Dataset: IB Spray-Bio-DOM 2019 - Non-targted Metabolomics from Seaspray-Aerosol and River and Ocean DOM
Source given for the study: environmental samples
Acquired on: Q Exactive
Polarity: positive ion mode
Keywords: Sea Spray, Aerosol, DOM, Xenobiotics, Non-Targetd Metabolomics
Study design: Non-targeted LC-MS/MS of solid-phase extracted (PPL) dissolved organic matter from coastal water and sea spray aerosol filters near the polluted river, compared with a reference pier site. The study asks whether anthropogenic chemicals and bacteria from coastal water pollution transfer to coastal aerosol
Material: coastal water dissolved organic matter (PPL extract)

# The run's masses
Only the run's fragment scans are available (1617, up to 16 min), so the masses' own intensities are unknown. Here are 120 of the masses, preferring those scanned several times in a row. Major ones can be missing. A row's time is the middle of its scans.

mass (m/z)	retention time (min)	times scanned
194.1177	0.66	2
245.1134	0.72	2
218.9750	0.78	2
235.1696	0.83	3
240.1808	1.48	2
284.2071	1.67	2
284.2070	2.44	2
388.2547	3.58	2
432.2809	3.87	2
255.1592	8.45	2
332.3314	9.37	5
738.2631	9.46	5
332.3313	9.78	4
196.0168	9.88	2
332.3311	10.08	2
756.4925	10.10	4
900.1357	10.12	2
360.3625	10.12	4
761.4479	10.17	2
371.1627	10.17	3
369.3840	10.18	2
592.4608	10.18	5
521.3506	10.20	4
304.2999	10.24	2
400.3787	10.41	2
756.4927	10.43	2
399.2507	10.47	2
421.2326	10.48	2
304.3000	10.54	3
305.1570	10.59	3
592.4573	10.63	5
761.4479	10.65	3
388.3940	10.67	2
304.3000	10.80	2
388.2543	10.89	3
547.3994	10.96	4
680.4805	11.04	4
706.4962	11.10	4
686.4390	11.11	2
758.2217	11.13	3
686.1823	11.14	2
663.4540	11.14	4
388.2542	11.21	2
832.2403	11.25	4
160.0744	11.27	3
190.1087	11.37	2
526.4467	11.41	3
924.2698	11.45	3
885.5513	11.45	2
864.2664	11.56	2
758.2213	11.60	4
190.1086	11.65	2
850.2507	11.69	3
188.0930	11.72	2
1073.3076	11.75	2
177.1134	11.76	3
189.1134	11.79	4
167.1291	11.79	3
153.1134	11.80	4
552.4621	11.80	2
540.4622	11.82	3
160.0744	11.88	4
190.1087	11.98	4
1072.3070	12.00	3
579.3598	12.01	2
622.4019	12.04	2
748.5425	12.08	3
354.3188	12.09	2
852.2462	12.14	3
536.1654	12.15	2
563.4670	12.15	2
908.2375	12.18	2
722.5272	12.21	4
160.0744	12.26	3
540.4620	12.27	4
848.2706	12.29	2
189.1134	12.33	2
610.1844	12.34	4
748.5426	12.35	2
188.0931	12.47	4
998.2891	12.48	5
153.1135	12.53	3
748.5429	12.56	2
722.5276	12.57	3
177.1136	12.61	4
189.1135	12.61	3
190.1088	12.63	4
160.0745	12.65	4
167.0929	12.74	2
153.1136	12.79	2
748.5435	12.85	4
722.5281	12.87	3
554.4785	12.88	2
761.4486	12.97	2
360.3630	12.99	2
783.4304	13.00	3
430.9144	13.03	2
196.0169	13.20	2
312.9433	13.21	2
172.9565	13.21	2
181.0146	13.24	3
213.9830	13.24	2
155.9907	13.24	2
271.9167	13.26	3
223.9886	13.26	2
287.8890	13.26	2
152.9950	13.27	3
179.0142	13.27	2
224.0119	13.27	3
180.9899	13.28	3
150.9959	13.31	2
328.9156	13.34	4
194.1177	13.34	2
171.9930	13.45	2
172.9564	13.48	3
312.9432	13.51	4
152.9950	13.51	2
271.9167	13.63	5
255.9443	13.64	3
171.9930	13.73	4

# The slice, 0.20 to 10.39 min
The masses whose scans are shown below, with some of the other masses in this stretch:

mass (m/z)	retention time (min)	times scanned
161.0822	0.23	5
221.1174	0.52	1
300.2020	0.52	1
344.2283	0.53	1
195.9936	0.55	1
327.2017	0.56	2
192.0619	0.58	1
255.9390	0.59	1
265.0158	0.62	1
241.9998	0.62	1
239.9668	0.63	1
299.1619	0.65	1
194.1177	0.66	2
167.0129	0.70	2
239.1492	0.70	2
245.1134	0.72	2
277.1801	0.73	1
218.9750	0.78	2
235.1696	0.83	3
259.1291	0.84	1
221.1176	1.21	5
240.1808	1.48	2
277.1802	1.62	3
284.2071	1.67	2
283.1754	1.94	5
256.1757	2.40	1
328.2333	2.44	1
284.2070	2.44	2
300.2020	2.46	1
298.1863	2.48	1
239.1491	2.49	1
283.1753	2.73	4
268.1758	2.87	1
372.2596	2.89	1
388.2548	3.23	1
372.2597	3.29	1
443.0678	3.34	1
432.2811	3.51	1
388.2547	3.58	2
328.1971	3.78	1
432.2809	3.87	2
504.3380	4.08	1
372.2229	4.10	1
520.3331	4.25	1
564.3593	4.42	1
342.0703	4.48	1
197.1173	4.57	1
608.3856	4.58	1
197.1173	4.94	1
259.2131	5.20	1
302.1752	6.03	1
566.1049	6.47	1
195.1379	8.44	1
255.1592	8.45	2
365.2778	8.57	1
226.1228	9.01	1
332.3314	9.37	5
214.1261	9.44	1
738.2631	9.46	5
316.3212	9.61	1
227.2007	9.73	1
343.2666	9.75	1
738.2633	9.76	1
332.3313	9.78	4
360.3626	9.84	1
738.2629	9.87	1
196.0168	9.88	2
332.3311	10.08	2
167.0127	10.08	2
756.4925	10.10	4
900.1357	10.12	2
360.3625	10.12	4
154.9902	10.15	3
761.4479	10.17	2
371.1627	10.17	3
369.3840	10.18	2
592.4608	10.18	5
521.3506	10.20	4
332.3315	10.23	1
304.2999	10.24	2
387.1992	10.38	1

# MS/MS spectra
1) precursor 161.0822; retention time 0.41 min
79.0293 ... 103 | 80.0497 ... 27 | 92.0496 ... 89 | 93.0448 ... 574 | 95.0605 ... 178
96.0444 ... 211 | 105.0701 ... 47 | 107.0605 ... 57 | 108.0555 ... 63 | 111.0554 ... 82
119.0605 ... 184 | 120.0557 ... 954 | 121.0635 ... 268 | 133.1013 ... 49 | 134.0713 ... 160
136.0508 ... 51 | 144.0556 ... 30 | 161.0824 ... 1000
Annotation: Ion formula C8H9N4+; adduct and structure open. Estimated probability 0.97.
Annotated peaks: 79.0293 C4H3N2+ loss of C4H6N2; 92.0496 C6H6N+ loss of C2H3N3; 93.0448 C5H5N2+ loss of C3H4N2; 95.0605 C5H7N2+ loss of C3H2N2; 107.0605 C6H7N2+ loss of C2H2N2; 108.0555 C5H6N3+ loss of C3H3N; 119.0605 C7H7N2+ loss of CH2N2; 120.0557 C6H6N3+ loss of C2H3N; 121.0635 C6H7N3+•; 134.0713 C7H8N3+ loss of HCN; 161.0824 C8H9N4+ precursor

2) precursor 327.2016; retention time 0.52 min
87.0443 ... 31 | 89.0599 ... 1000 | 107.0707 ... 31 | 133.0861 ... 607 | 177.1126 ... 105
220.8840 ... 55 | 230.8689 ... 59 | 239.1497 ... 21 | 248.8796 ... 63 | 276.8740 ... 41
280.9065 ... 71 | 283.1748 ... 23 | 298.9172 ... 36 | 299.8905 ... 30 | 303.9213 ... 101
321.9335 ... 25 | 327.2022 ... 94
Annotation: [M+H]+ of C14H30O8: heptaethylene glycol, OCCOCCOCCOCCOCCOCCOCCO. Estimated probability 0.95.
Chance of each structure for C14H30O8 [M+H]+: heptaethylene glycol, OCCOCCOCCOCCOCCOCCOCCO 0.95; not listed 0.05
Annotated peaks: 89.0599 C4H9O2+; 133.0861 C6H13O3+; 177.1126 C8H17O4+; 327.2022 C14H31O8+ precursor

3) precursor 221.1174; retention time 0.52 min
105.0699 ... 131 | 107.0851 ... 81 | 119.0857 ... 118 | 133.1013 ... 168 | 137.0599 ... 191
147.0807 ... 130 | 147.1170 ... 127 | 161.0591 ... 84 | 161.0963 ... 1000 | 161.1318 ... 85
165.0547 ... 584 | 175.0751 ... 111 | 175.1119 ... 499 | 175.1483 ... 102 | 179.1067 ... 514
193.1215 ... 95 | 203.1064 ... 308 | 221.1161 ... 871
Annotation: Likely formula C13H16O3 ([M+H]+, ion C13H17O3+). Estimated probability 0.78.
Chance of each structure for C13H16O3 [M+H]+: CC(=O)C=CC12OC1(C)C=CC(=O)C2(C)C 0.15; 7-tert-butyl-1-oxaspiro[4.5]deca-6,9-diene-2,8-dione, CC(C)(C)C1=CC2(C=CC1=O)CCC(=O)O2 0.05; not listed 0.80
Annotated peaks: 105.0699 C8H9+; 107.0851 C8H11+; 119.0857 C9H11+; 133.1013 C10H13+ loss of C3H4O3; 137.0599 C8H9O2+ loss of C5H8O; 147.0807 C10H11O+ loss of C3H6O2; 147.1170 C11H15+ loss of C2H2O3; 161.0591 C10H9O2+ loss of C3H8O; 161.0963 C11H13O+ loss of C2H4O2; 165.0547 C9H9O3+ loss of C4H8; 175.0751 C11H11O2+ loss of C2H6O; 175.1119 C12H15O+ loss of CH2O2; 179.1067 C11H15O2+ loss of C2H2O; 203.1064 C13H15O2+ loss of H2O; 221.1161 C13H17O3+ precursor

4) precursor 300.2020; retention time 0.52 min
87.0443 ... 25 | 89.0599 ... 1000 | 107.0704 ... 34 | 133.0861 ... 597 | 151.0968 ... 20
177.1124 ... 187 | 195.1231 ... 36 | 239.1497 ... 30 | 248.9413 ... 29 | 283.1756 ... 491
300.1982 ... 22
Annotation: Hexaethylene glycol, OCCOCCOCCOCCOCCOCCO or a close isomer (C12H26O7, [M+NH4]+). Estimated probability 0.95. Likely class: Organooxygen compounds.
Chance of each structure for C12H26O7 [M+NH4]+: Hexaethylene glycol, OCCOCCOCCOCCOCCOCCO 0.47; not listed 0.53
Annotated peaks: 89.0599 C4H9O2+; 133.0861 C6H13O3+; 283.1756 C12H27O7+ loss of NH3

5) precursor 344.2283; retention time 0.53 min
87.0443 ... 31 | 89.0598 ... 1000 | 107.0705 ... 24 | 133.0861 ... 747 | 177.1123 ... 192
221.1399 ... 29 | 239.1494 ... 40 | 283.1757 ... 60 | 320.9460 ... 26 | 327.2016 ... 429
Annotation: heptaethylene glycol, OCCOCCOCCOCCOCCOCCOCCO or a close isomer (C14H30O8, [M+NH4]+). Estimated probability 0.98. Likely class: Organooxygen compounds.
Chance of each structure for C14H30O8 [M+NH4]+: heptaethylene glycol, OCCOCCOCCOCCOCCOCCOCCO 0.48; not listed 0.52
Annotated peaks: 89.0598 C4H9O2+; 133.0861 C6H13O3+; 177.1123 C8H17O4+; 283.1757 C12H27O7+ loss of C2H7NO; 327.2016 C14H31O8+ loss of NH3

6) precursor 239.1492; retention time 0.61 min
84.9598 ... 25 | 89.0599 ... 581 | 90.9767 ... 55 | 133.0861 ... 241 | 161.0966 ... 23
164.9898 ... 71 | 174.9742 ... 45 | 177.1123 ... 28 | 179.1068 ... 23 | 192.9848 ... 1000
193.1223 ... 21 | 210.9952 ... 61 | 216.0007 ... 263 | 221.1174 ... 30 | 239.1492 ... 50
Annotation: Ion formula C10H23O6+; adduct and structure open. Some main peaks are unassigned, so the spectrum may be mixed.

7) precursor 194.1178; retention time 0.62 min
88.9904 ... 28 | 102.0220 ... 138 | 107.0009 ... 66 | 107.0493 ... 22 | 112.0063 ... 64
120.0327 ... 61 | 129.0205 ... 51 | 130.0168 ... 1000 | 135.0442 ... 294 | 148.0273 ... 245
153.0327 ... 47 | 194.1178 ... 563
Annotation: Best ion formula, uncertain: C11H16NO2+. Some main peaks are unassigned, so the spectrum may be mixed.

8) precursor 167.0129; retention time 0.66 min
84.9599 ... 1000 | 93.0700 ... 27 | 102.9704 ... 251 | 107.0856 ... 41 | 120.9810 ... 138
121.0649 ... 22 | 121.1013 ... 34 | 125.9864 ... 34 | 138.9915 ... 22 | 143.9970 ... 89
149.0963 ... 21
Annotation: Reads as inorganic or metal-containing ion. Estimated probability 0.80.

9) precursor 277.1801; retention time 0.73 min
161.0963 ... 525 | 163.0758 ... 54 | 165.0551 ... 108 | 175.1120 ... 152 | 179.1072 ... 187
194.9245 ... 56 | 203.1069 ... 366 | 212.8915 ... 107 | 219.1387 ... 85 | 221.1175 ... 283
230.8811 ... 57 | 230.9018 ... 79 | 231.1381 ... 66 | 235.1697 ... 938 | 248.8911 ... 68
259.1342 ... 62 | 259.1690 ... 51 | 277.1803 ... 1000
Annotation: Ion formula C17H25O3+; adduct and structure open. Estimated probability 1.00.
Annotated peaks: 161.0963 C11H13O+; 163.0758 C10H11O2+; 165.0551 C9H9O3+; 175.1120 C12H15O+; 179.1072 C11H15O2+ loss of C6H10O; 203.1069 C13H15O2+ loss of C4H10O; 219.1387 C14H19O2+ loss of C3H6O; 221.1175 C13H17O3+ loss of C4H8; 231.1381 C15H19O2+ loss of C2H6O; 235.1697 C15H23O2+ loss of C2H2O; 259.1690 C17H23O2+ loss of H2O; 277.1803 C17H25O3+ precursor

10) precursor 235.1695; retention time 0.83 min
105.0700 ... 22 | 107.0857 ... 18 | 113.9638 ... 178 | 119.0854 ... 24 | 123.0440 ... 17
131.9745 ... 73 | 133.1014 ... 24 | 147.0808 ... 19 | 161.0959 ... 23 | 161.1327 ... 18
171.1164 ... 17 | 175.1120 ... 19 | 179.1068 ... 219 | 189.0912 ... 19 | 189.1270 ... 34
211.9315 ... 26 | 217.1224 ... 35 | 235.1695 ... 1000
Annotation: Ion formula C15H23O2+; adduct and structure open. Estimated probability 0.99.
Annotated peaks: 105.0700 C8H9+; 107.0857 C8H11+; 119.0854 C9H11+; 123.0440 C7H7O2+; 133.1014 C10H13+; 147.0808 C10H11O+ loss of C5H12O; 161.0959 C11H13O+ loss of C4H10O; 161.1327 C12H17+ loss of C3H6O2; 171.1164 C13H15+; 175.1120 C12H15O+ loss of C3H8O; 179.1068 C11H15O2+ loss of C4H8; 189.1270 C13H17O+ loss of C2H6O; 235.1695 C15H23O2+ precursor

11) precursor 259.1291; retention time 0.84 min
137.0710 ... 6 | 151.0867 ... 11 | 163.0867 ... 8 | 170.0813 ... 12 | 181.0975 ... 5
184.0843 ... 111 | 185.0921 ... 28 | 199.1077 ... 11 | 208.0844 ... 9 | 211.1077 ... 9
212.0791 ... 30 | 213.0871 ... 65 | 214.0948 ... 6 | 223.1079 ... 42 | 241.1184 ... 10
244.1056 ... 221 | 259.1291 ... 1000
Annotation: Likely formula C11H18N2O5 ([M+H]+, ion C11H19N2O5+). Estimated probability 1.00.
Chance of each structure for C11H18N2O5 [M+H]+: aplysiapalythine C, CN=C1CC(O)(CO)CC(NCC(=O)O)=C1OC 0.29; COC1=C(NC=C(O)CO)CC(O)(CO)CC1=N (in silico) 0.06; not listed 0.65
Annotated peaks: 151.0867 C8H11N2O+; 170.0813 C8H12NO3+ loss of C3H7NO2; 184.0843 C8H12N2O3+•; 185.0921 C8H13N2O3+ loss of C3H6O2; 199.1077 C9H15N2O3+ loss of C2H4O2; 211.1077 C10H15N2O3+ loss of CH4O2; 212.0791 C9H12N2O4+•; 213.0871 C9H13N2O4+ loss of C2H6O; 223.1079 C11H15N2O3+ loss of 2 H2O; 241.1184 C11H17N2O4+ loss of H2O; 244.1056 C10H16N2O5+•; 259.1291 C11H19N2O5+ precursor

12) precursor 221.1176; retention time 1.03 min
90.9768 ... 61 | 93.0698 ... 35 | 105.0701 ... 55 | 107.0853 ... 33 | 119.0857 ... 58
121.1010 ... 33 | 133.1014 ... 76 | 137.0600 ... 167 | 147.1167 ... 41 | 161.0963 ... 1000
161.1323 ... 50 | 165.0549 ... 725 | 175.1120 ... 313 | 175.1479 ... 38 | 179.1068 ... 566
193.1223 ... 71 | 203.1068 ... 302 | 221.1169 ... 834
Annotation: Ion formula C13H17O3+; adduct and structure open. Estimated probability 1.00.
Annotated peaks: 105.0701 C8H9+; 119.0857 C9H11+; 133.1014 C10H13+ loss of C3H4O3; 137.0600 C8H9O2+ loss of C5H8O; 147.1167 C11H15+ loss of C2H2O3; 161.0963 C11H13O+ loss of C2H4O2; 165.0549 C9H9O3+ loss of C4H8; 175.1120 C12H15O+ loss of CH2O2; 179.1068 C11H15O2+ loss of C2H2O; 193.1223 C12H17O2+ loss of CO; 203.1068 C13H15O2+ loss of H2O; 221.1169 C13H17O3+ precursor

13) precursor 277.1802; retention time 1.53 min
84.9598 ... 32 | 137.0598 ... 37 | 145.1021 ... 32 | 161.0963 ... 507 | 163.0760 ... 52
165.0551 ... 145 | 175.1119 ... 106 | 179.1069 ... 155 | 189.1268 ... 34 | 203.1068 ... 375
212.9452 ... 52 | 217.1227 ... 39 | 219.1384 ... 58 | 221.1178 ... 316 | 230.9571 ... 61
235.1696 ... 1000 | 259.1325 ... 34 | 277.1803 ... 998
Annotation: Ion formula C17H25O3+; adduct and structure open. Estimated probability 1.00.
Annotated peaks: 161.0963 C11H13O+; 163.0760 C10H11O2+; 165.0551 C9H9O3+; 175.1119 C12H15O+; 179.1069 C11H15O2+ loss of C6H10O; 203.1068 C13H15O2+ loss of C4H10O; 219.1384 C14H19O2+ loss of C3H6O; 221.1178 C13H17O3+ loss of C4H8; 235.1696 C15H23O2+ loss of C2H2O; 277.1803 C17H25O3+ precursor

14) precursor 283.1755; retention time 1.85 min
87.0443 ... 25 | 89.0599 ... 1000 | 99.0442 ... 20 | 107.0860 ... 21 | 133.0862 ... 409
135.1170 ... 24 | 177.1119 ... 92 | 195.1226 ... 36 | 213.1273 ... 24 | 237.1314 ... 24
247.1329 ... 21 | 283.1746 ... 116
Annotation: Formula C12H26O7, ion [M+H]+. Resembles Hexaethylene glycol (OCCOCCOCCOCCOCCOCCO) but not peak for peak; possibly an isomer. (Organooxygen compounds).
Annotated peaks: 87.0443 C4H7O2+; 89.0599 C4H9O2+; 133.0862 C6H13O3+; 177.1119 C8H17O4+; 195.1226 C8H19O5+ loss of C4H8O2; 283.1746 C12H27O7+ precursor

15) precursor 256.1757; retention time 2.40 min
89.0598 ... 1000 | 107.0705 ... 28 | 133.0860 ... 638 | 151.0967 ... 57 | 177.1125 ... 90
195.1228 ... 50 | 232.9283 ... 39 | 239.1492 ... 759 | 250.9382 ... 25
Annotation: [M+NH4]+ of C10H22O6: pentaethylene glycol, OCCOCCOCCOCCOCCO. Estimated probability 0.91. Likely class: Organooxygen compounds.
Chance of each structure for C10H22O6 [M+NH4]+: pentaethylene glycol, OCCOCCOCCOCCOCCO 0.91; not listed 0.09
Annotated peaks: 89.0598 C4H9O2+; 133.0860 C6H13O3+; 151.0967 C6H15O4+; 177.1125 C8H17O4+; 195.1228 C8H19O5+ loss of C2H7NO; 239.1492 C10H23O6+ loss of NH3

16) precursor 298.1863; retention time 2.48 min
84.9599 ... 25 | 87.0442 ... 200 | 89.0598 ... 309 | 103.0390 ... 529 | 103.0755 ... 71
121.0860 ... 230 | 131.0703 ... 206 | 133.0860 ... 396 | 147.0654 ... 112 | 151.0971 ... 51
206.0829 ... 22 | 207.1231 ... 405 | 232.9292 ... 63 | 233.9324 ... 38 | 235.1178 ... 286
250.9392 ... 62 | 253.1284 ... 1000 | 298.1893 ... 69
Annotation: Likely formula C12H24O7 ([M+NH4]+, ion C12H28NO7+). Estimated probability 0.97. Likely class: Carboxylic acids and derivatives.
Chance of each structure for C12H24O7 [M+NH4]+: CCOC(=O)COCCOCCOCCOCCO 0.48; not listed 0.52
Annotated peaks: 87.0442 C4H7O2+; 89.0598 C4H9O2+; 103.0390 C4H7O3+; 103.0755 C5H11O2+; 121.0860 C5H13O3+; 131.0703 C6H11O3+; 133.0860 C6H13O3+; 147.0654 C6H11O4+; 151.0971 C6H15O4+; 207.1231 C9H19O5+ loss of C3H9NO2; 235.1178 C10H19O6+; 253.1284 C10H21O7+ loss of C2H7N; 298.1893 C12H28NO7+ precursor

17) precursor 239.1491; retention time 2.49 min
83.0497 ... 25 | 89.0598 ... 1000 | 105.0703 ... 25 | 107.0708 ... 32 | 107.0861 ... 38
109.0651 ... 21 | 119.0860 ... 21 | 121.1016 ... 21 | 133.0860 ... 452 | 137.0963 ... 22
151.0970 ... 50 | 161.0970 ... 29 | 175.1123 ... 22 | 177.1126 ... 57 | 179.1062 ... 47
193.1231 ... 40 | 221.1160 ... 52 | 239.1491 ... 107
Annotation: Ion formula C10H23O6+; adduct and structure open. Estimated probability 1.00. Likely class: Organooxygen compounds. Possibly formed in the source.
Annotated peaks: 89.0598 C4H9O2+; 133.0860 C6H13O3+; 151.0970 C6H15O4+ loss of C4H8O2; 177.1126 C8H17O4+ loss of C2H6O2; 239.1491 C10H23O6+ precursor

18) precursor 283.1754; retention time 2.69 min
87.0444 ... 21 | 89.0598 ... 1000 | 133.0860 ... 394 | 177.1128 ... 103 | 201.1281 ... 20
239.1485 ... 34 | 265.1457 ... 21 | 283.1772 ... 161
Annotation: Hexaethylene glycol, C12H26O7, [M+H]+, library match (level 2). SMILES OCCOCCOCCOCCOCCOCCO.
Annotated peaks: 87.0444 C4H7O2+; 89.0598 C4H9O2+; 133.0860 C6H13O3+; 177.1128 C8H17O4+; 239.1485 C10H23O6+ loss of C2H4O; 283.1772 C12H27O7+ precursor

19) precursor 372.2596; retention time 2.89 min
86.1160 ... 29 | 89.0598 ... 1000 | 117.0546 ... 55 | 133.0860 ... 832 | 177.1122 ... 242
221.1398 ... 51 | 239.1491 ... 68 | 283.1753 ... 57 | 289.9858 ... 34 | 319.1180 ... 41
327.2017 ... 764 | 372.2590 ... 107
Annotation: Likely formula C16H34O8 ([M+NH4]+, ion C16H38NO8+). Estimated probability 0.95. Likely class: Organooxygen compounds.
Chance of each structure for C16H34O8 [M+NH4]+: CCOCCOCCOCCOCCOCCOCCOCCO 0.20; not listed 0.80
Annotated peaks: 89.0598 C4H9O2+; 117.0546 C5H9O3+; 133.0860 C6H13O3+; 177.1122 C8H17O4+; 239.1491 C10H23O6+; 283.1753 C12H27O7+ loss of C4H11NO; 327.2017 C14H31O8+ loss of C2H7N; 372.2590 C16H38NO8+ precursor

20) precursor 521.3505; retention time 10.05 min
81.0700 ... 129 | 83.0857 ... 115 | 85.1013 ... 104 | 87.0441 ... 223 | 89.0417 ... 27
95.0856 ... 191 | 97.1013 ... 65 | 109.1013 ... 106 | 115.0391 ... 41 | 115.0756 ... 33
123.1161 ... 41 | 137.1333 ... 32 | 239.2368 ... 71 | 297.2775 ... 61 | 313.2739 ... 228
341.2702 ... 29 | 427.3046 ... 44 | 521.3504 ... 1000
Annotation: Low-mass fragments fit 115.0756 C6H11O2+, 115.0391 C5H7O3+, 109.1013 C8H13+, 97.1013 C7H13+, 95.0856 C7H11+, 87.0441 C4H7O2+, 85.1013 C6H13+, 83.0857 C6H11+, 81.0700 C6H9+. Formula: undetermined. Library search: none.

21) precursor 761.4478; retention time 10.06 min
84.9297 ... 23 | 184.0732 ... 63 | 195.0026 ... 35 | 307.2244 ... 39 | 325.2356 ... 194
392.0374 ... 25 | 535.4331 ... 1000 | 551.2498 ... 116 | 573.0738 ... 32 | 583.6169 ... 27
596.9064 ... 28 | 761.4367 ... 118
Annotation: Likely the lipid SQDG 28:0 (C37H70O12S, [M+Na]+). Estimated probability 0.76.
Annotated peaks: 325.2356 C17H34NaO4+; 535.4331 C31H60NaO5+; 551.2498 C23H44NaO11S+

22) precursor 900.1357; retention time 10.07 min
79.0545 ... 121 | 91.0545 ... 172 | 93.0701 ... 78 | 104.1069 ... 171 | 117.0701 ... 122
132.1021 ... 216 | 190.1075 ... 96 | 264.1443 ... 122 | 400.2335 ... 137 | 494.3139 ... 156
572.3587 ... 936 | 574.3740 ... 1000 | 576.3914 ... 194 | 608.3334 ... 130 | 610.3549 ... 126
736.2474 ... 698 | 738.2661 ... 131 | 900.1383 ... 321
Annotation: Low-mass fragments fit 132.1021 C6H14NO2+, 117.0701 C9H9+, 104.1069 C5H14NO+, 93.0701 C7H9+, 91.0545 C7H7+, 79.0545 C6H7+. Formula: undetermined. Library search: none.

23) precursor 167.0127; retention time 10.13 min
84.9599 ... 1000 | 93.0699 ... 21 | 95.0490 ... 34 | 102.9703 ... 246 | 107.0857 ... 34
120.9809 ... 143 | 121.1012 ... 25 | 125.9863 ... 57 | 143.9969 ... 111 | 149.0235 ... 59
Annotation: Reads as inorganic or metal-containing ion. Estimated probability 0.80.

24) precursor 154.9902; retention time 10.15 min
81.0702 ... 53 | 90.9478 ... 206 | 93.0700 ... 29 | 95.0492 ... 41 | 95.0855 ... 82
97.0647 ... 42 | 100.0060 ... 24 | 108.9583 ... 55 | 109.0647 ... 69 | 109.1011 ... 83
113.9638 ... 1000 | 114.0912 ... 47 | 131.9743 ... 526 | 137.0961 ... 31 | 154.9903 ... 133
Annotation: Probably not a sample metabolite as such: iron adduct ion, FeC4H7N2O+. Estimated probability 0.92.

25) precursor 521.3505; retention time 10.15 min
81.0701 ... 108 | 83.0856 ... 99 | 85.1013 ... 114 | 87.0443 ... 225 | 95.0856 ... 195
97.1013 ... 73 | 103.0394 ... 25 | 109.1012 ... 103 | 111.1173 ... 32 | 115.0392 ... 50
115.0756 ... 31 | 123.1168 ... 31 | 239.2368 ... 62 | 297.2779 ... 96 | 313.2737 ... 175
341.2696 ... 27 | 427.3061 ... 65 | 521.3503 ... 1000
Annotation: Low-mass fragments fit 123.1168 C9H15+, 115.0756 C6H11O2+, 115.0392 C5H7O3+, 111.1173 C8H15+, 109.1012 C8H13+, 103.0394 C4H7O3+, 97.1013 C7H13+, 95.0856 C7H11+, 87.0443 C4H7O2+, 85.1013 C6H13+, 83.0856 C6H11+, 81.0701 C6H9+. Tentative formulas, best first: C27H53O7S+, score 0.10. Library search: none.

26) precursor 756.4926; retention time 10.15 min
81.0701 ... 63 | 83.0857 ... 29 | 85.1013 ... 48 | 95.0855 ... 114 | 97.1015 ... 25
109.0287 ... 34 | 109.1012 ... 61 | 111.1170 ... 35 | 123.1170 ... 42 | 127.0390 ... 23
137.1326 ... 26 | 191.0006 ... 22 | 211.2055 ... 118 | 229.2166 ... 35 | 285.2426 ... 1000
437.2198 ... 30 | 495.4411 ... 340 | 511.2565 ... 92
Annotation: Appears at about the same time as scan 21, and together they fit one molecule, C37H70O12S, as [M+Na]+ there and [M+NH4]+ here. Lipid: SQDG 14:0_14:0 (C37H70O12S, [M+NH4]+).
Annotated peaks: 81.0701 C6H9+; 85.1013 C6H13+; 95.0855 C7H11+; 109.1012 C8H13+; 123.1170 C9H15+; 211.2055 C14H27O+; 285.2426 C17H33O3+; 495.4411 C31H59O4+; 511.2565 C23H43O10S+

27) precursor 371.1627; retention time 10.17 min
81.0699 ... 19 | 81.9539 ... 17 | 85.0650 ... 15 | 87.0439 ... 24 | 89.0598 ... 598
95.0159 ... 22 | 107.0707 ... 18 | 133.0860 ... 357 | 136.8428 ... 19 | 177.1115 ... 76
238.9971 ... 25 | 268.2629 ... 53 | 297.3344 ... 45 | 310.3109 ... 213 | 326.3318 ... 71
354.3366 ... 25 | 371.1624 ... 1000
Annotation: Low-mass fragments fit 133.0860 C6H13O3+, 89.0598 C4H9O2+. Formula: undetermined. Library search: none.

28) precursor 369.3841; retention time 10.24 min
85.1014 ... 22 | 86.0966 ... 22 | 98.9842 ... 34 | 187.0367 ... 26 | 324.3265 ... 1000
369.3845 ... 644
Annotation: [M+H]+ of C23H48N2O; probably Stearamidopropyl dimethylamine, CCCCCCCCCCCCCCCCCC(=O)NCCCN(C)C or a near isomer. Estimated probability 0.81. Likely class: Fatty Acyls.
Annotated peaks: 324.3265 C21H42NO+ loss of C2H7N; 369.3845 C23H49N2O+ precursor

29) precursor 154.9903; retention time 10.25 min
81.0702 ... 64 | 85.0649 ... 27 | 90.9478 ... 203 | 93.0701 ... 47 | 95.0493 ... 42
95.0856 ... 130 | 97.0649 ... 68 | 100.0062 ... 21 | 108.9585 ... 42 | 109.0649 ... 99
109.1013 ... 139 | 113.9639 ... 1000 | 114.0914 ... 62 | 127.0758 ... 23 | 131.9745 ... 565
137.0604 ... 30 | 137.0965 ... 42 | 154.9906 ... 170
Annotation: Probably not a sample metabolite as such: iron adduct ion, FeC4H7N2O+. Estimated probability 0.92.

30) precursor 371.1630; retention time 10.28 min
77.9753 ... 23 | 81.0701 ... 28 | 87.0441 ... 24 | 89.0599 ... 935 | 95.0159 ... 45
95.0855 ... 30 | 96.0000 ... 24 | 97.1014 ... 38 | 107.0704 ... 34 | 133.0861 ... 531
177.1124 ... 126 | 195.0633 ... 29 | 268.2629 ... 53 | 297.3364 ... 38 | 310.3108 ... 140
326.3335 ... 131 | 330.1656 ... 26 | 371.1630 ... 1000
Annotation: Low-mass fragments fit 133.0861 C6H13O3+, 89.0599 C4H9O2+. Tentative formulas, best first: C17H27N2O5S+, score 0.13. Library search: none.

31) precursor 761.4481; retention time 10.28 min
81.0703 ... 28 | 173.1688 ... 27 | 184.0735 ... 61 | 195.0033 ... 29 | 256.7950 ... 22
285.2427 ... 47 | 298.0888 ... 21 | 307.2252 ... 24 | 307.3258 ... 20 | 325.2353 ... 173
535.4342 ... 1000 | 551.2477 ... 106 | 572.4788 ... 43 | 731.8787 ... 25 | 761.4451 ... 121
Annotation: Likely the lipid SQDG 28:0 (C37H70O12S, [M+Na]+). Estimated probability 0.76.
Annotated peaks: 285.2427 C17H33O3+; 325.2353 C17H34NaO4+; 535.4342 C31H60NaO5+; 761.4451 C37H70NaO12S+ precursor

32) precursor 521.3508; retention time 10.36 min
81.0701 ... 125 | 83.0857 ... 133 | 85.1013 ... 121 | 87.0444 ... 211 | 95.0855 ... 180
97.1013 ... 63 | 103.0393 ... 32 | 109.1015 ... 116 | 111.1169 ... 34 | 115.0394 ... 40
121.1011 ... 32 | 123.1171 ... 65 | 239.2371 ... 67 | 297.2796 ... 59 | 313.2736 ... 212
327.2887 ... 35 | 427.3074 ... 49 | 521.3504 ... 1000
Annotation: Tentative formulas, best first: C27H53O7S+, score 0.51. The first would be C27H52O7S as [M+H]+. Under C27H53O7S+: peaks explained: 313.2736 C19H37O3+, 297.2796 C19H37O2+, 239.2371 C16H31O+, 123.1171 C9H15+, 121.1011 C9H13+, 115.0394 C5H7O3+, 111.1169 C8H15+, 109.1015 C8H13+, 103.0393 C4H7O3+, 97.1013 C7H13+, 95.0855 C7H11+, 87.0444 C4H7O2+, 85.1013 C6H13+, 83.0857 C6H11+, 81.0701 C6H9+. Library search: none.

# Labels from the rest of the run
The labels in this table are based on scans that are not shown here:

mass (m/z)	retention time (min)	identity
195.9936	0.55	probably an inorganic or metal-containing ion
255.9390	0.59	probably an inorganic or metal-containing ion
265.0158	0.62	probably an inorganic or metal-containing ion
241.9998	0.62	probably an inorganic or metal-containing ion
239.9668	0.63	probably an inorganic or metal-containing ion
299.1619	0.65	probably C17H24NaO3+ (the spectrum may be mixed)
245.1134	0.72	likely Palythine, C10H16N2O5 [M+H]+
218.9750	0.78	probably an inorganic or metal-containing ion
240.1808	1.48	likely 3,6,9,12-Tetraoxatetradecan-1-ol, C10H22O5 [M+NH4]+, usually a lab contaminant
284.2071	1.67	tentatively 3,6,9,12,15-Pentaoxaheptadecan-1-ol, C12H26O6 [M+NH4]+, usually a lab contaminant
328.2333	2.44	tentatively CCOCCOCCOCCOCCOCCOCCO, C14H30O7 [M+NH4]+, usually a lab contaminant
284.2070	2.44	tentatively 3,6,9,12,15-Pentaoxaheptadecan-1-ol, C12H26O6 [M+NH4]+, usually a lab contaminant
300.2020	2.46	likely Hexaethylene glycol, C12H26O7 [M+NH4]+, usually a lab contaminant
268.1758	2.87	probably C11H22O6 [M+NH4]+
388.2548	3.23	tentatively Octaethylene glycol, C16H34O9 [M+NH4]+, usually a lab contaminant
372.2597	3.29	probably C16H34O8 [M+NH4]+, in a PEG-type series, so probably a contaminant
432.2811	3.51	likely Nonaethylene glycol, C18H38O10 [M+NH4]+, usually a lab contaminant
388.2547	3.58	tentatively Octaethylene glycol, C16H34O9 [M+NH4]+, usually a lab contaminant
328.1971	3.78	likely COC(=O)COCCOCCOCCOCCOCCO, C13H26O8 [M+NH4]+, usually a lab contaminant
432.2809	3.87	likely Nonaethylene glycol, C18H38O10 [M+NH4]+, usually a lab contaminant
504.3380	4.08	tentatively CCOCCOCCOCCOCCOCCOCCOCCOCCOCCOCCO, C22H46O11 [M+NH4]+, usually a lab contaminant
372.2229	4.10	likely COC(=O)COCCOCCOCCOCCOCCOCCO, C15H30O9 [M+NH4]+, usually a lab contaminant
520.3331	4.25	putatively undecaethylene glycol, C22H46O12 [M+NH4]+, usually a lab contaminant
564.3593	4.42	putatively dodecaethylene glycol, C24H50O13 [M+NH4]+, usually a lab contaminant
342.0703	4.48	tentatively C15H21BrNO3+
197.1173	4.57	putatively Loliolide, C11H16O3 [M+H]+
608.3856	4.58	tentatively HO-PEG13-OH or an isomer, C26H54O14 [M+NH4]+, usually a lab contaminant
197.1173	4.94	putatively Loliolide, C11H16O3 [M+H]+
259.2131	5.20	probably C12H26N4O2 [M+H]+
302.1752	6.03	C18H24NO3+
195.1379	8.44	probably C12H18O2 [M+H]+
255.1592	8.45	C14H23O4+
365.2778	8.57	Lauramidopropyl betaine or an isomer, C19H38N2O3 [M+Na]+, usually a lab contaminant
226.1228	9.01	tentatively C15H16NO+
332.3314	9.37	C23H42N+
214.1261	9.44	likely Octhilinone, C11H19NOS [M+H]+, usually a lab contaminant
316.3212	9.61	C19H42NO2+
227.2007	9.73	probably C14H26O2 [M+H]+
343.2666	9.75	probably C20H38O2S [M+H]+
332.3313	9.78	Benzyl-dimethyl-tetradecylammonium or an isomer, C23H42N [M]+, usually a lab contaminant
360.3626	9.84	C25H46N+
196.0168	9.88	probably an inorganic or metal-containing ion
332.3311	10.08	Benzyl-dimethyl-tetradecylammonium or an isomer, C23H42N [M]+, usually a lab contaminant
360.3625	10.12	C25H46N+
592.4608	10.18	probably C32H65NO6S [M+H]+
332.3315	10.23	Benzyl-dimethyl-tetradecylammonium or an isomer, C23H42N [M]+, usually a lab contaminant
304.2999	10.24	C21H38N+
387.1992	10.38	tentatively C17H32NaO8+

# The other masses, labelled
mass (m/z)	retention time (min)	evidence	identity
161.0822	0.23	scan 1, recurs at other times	C8H9N4+ (perhaps background, or a peak's tail)
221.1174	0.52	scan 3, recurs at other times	probably C13H16O3 [M+H]+ (perhaps background, or a peak's tail)
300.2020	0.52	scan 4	Hexaethylene glycol or an isomer, C12H26O7 [M+NH4]+, usually a lab contaminant
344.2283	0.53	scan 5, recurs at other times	heptaethylene glycol or an isomer, C14H30O8 [M+NH4]+, usually a lab contaminant (perhaps background, or a peak's tail)
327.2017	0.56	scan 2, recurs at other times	heptaethylene glycol, C14H30O8 [M+H]+, usually a lab contaminant (perhaps background, or a peak's tail)
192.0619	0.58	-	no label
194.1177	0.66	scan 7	tentatively C11H16NO2+ (the spectrum may be mixed)
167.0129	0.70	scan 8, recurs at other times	probably an inorganic or metal-containing ion (perhaps background, or a peak's tail)
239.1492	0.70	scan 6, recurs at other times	probably C10H23O6+ (the spectrum may be mixed) (perhaps background, or a peak's tail)
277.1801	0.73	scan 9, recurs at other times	C17H25O3+ (perhaps background, or a peak's tail)
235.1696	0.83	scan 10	C15H23O2+
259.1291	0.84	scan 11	probably C11H18N2O5 [M+H]+
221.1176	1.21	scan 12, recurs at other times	C13H17O3+ (perhaps background, or a peak's tail)
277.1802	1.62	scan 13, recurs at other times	C17H25O3+ (perhaps background, or a peak's tail)
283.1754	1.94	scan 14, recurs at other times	tentatively Hexaethylene glycol or an isomer, C12H26O7 [M+H]+, usually a lab contaminant (perhaps background, or a peak's tail)
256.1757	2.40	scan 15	pentaethylene glycol, C10H22O6 [M+NH4]+, usually a lab contaminant
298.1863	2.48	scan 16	probably C12H24O7 [M+NH4]+
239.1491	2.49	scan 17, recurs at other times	C10H23O6+ (perhaps background, or a peak's tail)
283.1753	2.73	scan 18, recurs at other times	putatively Hexaethylene glycol, C12H26O7 [M+H]+, usually a lab contaminant (perhaps background, or a peak's tail)
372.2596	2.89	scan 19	probably C16H34O8 [M+NH4]+, in a PEG-type series, so probably a contaminant
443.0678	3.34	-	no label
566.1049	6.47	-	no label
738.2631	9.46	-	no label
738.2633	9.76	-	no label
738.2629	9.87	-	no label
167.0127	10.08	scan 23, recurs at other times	probably an inorganic or metal-containing ion (perhaps background, or a peak's tail)
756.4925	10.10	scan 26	SQDG 14:0_14:0, C37H70O12S [M+NH4]+
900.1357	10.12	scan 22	no label
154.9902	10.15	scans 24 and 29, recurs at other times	probably an iron adduct ion (perhaps background, or a peak's tail)
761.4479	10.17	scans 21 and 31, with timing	probably [M+Na]+ of the molecule that gives 756.4925 (SQDG 14:0_14:0)
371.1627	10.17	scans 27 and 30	no label
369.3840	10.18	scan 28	likely Stearamidopropyl dimethylamine or an isomer, C23H48N2O [M+H]+, usually a lab contaminant
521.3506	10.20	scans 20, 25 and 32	no label

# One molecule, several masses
- At 10.10 min, 2 masses probably come from one molecule, SQDG 14:0_14:0 (C37H70O12S): 756.4925 [M+NH4]+ and 761.4479 [M+Na]+.